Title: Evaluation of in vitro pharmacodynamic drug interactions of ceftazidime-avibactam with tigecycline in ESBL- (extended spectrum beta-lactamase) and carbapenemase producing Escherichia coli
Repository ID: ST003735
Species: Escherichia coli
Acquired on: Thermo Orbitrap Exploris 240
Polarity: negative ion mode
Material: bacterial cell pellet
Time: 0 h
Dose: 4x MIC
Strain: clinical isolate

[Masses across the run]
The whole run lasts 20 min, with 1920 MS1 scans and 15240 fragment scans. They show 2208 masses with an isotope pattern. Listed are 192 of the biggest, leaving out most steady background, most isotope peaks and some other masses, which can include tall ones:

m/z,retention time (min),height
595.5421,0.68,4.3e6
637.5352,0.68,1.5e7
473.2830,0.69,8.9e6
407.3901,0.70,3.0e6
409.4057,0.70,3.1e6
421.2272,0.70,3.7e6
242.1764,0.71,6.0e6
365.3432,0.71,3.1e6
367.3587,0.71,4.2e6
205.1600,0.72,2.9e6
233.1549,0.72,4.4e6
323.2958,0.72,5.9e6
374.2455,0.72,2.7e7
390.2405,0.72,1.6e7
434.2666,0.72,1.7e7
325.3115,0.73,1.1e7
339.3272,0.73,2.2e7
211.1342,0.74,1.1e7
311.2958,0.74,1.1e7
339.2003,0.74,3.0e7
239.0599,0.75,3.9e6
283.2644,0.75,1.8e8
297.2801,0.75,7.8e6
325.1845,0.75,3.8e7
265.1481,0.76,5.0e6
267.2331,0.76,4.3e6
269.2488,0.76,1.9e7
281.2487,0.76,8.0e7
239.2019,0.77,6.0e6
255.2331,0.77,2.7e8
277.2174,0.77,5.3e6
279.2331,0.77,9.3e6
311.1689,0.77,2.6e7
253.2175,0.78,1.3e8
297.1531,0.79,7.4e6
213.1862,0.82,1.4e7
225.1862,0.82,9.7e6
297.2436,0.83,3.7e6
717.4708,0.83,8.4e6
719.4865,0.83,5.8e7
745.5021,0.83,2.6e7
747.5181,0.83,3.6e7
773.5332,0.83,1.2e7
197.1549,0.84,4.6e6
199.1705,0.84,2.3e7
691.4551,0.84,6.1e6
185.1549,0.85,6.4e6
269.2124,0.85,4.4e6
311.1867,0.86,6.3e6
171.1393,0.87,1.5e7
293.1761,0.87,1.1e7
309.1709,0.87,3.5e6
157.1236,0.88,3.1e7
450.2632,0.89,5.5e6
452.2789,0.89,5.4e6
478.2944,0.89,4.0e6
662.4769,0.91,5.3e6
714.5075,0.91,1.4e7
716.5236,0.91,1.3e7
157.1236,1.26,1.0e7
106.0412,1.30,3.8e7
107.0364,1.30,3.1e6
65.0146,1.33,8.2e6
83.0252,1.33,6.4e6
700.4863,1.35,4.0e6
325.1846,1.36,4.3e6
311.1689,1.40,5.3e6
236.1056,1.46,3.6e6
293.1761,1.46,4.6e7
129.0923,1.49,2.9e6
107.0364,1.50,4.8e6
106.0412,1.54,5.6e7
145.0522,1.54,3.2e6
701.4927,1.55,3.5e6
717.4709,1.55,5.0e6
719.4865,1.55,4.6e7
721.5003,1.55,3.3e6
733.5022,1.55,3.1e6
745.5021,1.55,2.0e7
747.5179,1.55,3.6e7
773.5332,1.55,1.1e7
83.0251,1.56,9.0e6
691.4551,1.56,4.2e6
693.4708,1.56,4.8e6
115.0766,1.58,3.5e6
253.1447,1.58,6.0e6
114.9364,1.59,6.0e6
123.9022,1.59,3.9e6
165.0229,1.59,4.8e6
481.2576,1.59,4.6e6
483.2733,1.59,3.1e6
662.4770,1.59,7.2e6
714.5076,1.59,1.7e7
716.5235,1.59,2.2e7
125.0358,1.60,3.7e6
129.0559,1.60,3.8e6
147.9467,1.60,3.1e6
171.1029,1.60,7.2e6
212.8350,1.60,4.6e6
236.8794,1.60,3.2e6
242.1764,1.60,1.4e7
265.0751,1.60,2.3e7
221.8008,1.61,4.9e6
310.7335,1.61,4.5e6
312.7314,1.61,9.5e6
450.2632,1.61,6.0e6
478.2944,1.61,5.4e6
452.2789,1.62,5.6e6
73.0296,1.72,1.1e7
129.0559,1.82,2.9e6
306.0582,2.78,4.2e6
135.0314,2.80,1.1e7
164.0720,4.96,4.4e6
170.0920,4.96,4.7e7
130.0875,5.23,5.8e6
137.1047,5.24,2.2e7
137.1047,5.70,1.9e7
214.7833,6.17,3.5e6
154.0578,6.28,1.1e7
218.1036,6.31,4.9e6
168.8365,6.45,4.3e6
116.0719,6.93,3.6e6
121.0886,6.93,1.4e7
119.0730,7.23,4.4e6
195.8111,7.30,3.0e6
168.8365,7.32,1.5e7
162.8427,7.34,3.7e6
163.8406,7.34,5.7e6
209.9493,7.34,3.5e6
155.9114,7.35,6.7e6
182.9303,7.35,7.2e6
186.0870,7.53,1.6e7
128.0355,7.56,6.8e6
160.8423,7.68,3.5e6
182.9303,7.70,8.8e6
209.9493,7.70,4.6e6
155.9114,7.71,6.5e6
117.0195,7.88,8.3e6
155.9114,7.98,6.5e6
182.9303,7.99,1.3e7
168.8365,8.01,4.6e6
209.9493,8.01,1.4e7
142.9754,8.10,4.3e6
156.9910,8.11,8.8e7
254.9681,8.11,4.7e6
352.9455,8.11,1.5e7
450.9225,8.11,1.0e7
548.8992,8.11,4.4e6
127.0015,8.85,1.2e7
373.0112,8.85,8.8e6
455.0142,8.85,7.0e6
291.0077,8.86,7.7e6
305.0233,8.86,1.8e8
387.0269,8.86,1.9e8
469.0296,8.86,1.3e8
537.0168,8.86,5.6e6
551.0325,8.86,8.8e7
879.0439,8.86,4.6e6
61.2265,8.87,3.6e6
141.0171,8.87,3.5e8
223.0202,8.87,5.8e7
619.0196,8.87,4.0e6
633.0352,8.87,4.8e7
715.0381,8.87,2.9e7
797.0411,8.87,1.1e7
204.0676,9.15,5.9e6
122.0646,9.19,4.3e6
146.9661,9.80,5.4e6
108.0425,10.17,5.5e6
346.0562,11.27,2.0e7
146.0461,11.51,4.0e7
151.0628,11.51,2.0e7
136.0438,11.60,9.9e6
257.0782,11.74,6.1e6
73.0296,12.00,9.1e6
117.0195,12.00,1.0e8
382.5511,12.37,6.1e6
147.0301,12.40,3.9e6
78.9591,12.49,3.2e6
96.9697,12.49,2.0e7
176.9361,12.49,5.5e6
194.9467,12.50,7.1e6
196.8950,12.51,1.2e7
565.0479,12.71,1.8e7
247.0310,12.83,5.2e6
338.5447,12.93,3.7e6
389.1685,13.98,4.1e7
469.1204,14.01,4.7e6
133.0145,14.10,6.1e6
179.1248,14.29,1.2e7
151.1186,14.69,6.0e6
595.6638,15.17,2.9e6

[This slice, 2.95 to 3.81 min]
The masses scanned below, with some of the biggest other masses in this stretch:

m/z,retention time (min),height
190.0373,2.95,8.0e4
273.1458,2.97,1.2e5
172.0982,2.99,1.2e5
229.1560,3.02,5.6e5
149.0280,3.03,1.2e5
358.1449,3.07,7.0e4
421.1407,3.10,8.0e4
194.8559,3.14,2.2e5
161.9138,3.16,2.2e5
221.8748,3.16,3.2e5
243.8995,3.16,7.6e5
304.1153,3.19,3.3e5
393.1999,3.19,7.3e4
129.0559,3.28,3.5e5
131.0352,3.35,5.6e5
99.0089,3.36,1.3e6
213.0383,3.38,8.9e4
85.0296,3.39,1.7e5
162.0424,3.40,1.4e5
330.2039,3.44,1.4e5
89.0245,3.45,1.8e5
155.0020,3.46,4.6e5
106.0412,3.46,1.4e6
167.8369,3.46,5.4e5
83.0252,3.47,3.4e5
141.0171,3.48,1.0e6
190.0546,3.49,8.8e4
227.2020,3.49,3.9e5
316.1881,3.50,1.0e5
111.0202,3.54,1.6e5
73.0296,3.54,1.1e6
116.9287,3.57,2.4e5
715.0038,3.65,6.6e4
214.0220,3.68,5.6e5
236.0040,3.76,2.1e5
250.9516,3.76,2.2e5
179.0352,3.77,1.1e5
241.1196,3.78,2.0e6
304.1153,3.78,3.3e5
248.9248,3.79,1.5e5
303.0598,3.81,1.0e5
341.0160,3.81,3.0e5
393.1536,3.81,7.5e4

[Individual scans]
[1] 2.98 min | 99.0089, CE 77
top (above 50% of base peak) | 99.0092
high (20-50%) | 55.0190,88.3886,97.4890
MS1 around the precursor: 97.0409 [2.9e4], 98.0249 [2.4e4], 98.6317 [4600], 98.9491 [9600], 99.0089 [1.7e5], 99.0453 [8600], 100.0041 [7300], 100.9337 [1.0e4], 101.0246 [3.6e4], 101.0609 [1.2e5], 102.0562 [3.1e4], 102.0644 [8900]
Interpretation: The ion is C4H3O3-. This scan alone may not settle the call.

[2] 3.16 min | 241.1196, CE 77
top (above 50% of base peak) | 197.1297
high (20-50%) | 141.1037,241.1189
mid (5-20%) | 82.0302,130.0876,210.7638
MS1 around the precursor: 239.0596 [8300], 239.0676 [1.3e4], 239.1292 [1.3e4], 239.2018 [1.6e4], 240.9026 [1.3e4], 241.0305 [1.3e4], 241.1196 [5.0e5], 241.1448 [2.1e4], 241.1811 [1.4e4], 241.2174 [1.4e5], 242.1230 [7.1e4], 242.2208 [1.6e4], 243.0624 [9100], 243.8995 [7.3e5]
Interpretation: Ion C11H17N2O4-, likely [M-H]- of C11H18N2O4; structure open. Likely class: Carboxylic acids and derivatives.
Structure candidates for C11H18N2O4 [M-H]-, most likely first: Pyroglutamylleucine, CC(C)CC(NC(=O)C1CCC(=O)N1)C(=O)O (0.41); PyroglutamylIsoleucine, CCC(C)C(NC(=O)C1CCC(=O)N1)C(=O)O (0.28); 2-[(5-oxopyrrolidine-2-carbonyl)amino]hexanoic acid, CCCCC(NC(=O)C1CCC(=O)N1)C(=O)O (0.05); not listed (0.26)
Fragment ions: 241.1189 precursor; 197.1297 C10H17N2O2-; 141.1037 C7H13N2O-; 130.0876 C6H12NO2-; 82.0302 C4H4NO-

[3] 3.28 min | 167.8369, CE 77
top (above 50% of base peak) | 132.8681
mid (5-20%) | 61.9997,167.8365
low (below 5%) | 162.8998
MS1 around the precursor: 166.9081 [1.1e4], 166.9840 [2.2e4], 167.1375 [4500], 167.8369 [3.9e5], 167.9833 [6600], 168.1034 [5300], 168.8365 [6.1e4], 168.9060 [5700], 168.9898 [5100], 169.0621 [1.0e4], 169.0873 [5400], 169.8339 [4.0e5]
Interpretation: Reads as inorganic or metal-containing ion.

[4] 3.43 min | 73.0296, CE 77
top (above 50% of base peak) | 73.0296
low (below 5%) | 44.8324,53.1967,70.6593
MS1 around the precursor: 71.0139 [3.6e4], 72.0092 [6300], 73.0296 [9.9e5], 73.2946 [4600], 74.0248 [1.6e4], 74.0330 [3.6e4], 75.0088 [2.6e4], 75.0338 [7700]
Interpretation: The ion is C3H5O2-. This scan alone may not settle the call.

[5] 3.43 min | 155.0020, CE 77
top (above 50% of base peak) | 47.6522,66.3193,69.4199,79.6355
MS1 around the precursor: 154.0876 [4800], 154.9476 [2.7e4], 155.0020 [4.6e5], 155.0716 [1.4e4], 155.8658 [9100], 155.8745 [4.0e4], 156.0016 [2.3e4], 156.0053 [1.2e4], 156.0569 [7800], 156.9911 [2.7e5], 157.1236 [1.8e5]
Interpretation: Best ion formula, uncertain: C3H7O5S-. This scan alone may not settle the call. Much of the strong signal is not assigned to this ion.

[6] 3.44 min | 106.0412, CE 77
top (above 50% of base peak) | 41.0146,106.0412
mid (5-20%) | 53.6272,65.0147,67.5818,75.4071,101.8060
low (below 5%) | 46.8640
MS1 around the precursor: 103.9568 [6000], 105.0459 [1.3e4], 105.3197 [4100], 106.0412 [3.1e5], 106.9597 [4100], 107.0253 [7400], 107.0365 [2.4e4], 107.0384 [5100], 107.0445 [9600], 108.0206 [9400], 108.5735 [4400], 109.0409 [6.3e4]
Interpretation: Ion C5H4N3-, likely [M-H]- of C5H5N3; structure open.
Structure candidates for C5H5N3 [M-H]-, most likely first: 5-ethynyl-1H-imidazol-2-amine, C#Cc1cnc(N)[nH]1 (0.11); CC(CC#N)=NC#N (in silico) (0.04); not listed (0.85)
Fragment ions: 106.0412 precursor; 65.0147 C3HN2-

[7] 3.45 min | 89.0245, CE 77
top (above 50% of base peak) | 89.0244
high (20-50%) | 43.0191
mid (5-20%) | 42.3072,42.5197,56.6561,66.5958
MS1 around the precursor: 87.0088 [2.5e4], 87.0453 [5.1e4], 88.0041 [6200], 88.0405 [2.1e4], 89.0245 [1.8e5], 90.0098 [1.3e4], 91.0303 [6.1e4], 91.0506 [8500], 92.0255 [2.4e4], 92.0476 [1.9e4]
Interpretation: The ion is C3H5O3-. This scan alone may not settle the call.

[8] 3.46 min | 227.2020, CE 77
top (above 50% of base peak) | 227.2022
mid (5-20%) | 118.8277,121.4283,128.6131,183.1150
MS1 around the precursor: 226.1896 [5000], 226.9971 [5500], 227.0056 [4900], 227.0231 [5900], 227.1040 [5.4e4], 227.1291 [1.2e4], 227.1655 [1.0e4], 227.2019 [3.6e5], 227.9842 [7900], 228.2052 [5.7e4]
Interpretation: Best ion formula, uncertain: C14H27O2-. This scan alone may not settle the call.

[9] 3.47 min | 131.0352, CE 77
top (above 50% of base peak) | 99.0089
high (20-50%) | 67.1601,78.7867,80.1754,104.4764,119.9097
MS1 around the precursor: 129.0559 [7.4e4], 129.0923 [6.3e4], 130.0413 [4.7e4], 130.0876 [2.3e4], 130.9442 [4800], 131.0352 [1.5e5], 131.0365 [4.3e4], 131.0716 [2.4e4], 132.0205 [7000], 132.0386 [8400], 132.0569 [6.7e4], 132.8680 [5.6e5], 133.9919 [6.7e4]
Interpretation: The ion is C5H7O4-. This scan alone may not settle the call. Much of the strong signal is not assigned to this ion.

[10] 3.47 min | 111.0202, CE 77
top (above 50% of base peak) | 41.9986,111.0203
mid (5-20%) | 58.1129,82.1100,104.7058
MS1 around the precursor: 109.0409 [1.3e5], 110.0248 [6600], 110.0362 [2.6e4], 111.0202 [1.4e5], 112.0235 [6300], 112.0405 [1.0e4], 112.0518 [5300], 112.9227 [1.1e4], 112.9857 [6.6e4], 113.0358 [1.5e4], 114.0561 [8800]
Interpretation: The ion is C4H3N2O2-. This scan alone may not settle the call.
Fragment ions: 111.0203 precursor; 41.9986 CNO-

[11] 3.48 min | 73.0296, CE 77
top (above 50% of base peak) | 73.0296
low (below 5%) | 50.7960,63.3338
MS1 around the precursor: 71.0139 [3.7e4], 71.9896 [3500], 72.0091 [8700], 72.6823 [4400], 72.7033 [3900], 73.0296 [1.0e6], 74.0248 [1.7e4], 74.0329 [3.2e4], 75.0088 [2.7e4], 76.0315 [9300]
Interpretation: The ion is C3H5O2-. This scan alone may not settle the call.

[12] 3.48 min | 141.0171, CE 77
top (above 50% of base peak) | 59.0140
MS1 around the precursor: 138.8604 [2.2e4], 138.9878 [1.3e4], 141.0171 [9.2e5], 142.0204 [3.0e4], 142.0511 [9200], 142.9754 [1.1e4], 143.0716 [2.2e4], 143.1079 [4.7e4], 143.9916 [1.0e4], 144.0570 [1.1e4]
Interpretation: Best ion formula, uncertain: C4H6NaO4-. Another ion of the same compound would help confirm this.
Fragment ions: 59.0140 C2H3O2-

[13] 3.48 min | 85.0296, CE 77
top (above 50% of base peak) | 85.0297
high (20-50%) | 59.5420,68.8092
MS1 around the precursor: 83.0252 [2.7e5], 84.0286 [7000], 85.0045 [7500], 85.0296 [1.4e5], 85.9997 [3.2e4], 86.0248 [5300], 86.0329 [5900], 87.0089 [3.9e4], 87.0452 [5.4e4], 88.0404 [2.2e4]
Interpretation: Best ion formula, uncertain: C4H5O2-. This scan alone may not settle the call.

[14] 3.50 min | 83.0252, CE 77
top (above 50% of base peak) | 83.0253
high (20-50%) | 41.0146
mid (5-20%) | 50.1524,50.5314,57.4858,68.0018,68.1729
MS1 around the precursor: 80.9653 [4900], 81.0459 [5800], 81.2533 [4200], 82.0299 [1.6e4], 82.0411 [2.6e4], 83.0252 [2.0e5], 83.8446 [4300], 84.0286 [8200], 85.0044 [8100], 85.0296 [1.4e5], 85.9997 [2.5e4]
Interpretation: Ion C3H3N2O-, likely [M-H]- of C3H4N2O; structure open.
Structure candidates for C3H4N2O [M-H]-, most likely first: N-cyanoacetamide, CC(=O)NC#N (0.39); not listed (0.61)
Fragment ions: 83.0253 precursor; 68.0018 C2N2O-•

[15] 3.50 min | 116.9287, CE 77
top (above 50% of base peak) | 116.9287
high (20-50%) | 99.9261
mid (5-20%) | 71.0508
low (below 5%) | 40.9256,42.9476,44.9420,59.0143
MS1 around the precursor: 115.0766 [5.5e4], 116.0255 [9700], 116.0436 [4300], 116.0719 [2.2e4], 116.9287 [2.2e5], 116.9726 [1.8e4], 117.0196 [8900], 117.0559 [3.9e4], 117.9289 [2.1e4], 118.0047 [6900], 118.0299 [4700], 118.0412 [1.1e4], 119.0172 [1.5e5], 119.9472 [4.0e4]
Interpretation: Unassigned.

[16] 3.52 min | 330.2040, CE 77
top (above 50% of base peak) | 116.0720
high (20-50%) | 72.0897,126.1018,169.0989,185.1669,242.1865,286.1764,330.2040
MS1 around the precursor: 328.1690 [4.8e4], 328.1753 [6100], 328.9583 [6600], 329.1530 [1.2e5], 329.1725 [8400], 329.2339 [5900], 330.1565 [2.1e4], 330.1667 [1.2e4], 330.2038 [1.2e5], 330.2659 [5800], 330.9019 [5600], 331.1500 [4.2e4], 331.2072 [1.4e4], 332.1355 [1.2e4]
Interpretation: Ion C15H28N3O5-, likely [M-H]- of C15H29N3O5; structure open. This scan alone may not settle the call.
Structure candidates for C15H29N3O5 [M-H]-, most likely first: Thr-Ile-Val, CCC(C)C(NC(=O)C(N)C(C)O)C(=O)NC(C(=O)O)C(C)C (0.12); Thr-Leu-Val, CC(C)CC(NC(=O)C(N)C(C)O)C(=O)NC(C(=O)O)C(C)C (0.10); not listed (0.78)
Fragment ions: 330.2040 precursor; 185.1669 C10H21N2O-; 169.0989 C8H13N2O2-; 116.0720 C5H10NO2-

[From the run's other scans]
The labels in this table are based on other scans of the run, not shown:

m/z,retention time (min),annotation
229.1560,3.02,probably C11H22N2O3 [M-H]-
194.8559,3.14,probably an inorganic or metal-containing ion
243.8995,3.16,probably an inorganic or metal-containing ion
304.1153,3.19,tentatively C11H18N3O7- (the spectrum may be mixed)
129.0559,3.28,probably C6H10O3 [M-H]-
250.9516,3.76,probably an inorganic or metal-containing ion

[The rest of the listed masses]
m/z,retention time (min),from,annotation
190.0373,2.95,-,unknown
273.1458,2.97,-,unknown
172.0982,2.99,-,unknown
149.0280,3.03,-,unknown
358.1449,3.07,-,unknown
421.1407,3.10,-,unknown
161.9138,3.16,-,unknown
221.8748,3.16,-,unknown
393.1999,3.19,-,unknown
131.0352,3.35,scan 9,probably C5H7O4- (the spectrum may be mixed)
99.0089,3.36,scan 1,probably C4H3O3-
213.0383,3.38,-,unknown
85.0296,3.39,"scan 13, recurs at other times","tentatively C4H5O2- (perhaps background, or a peak's tail)"
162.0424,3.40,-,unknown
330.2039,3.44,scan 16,probably C15H29N3O5 [M-H]-
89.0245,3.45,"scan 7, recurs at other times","probably C3H5O3- (perhaps background, or a peak's tail)"
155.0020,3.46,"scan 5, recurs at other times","tentatively C3H7O5S- (the spectrum may be mixed) (perhaps background, or a peak's tail)"
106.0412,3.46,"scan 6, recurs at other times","probably C5H5N3 [M-H]- (perhaps background, or a peak's tail)"
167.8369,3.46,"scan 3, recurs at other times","probably an inorganic or metal-containing ion (perhaps background, or a peak's tail)"
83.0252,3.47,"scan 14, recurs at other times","probably C3H4N2O [M-H]- (perhaps background, or a peak's tail)"
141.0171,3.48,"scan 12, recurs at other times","tentatively C4H6NaO4- (perhaps background, or a peak's tail)"
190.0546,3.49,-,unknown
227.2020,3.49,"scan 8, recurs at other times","tentatively C14H27O2- (perhaps background, or a peak's tail)"
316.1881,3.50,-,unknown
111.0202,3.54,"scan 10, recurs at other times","probably C4H3N2O2- (perhaps background, or a peak's tail)"
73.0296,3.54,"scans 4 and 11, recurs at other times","probably C3H5O2- (perhaps background, or a peak's tail)"
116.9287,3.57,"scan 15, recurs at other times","unknown (perhaps background, or a peak's tail)"
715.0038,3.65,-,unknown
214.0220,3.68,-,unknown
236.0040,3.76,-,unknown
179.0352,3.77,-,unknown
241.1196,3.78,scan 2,probably C11H18N2O4 [M-H]-
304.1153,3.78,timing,probably [M+NO3]- of the molecule that gives 241.1196 (C11H18N2O4)
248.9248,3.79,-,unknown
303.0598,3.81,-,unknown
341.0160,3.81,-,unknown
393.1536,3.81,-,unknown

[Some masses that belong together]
- At 3.78 min, 2 masses probably come from one molecule, C11H18N2O4: 241.1196 [M-H]- and 304.1153 [M+NO3]-.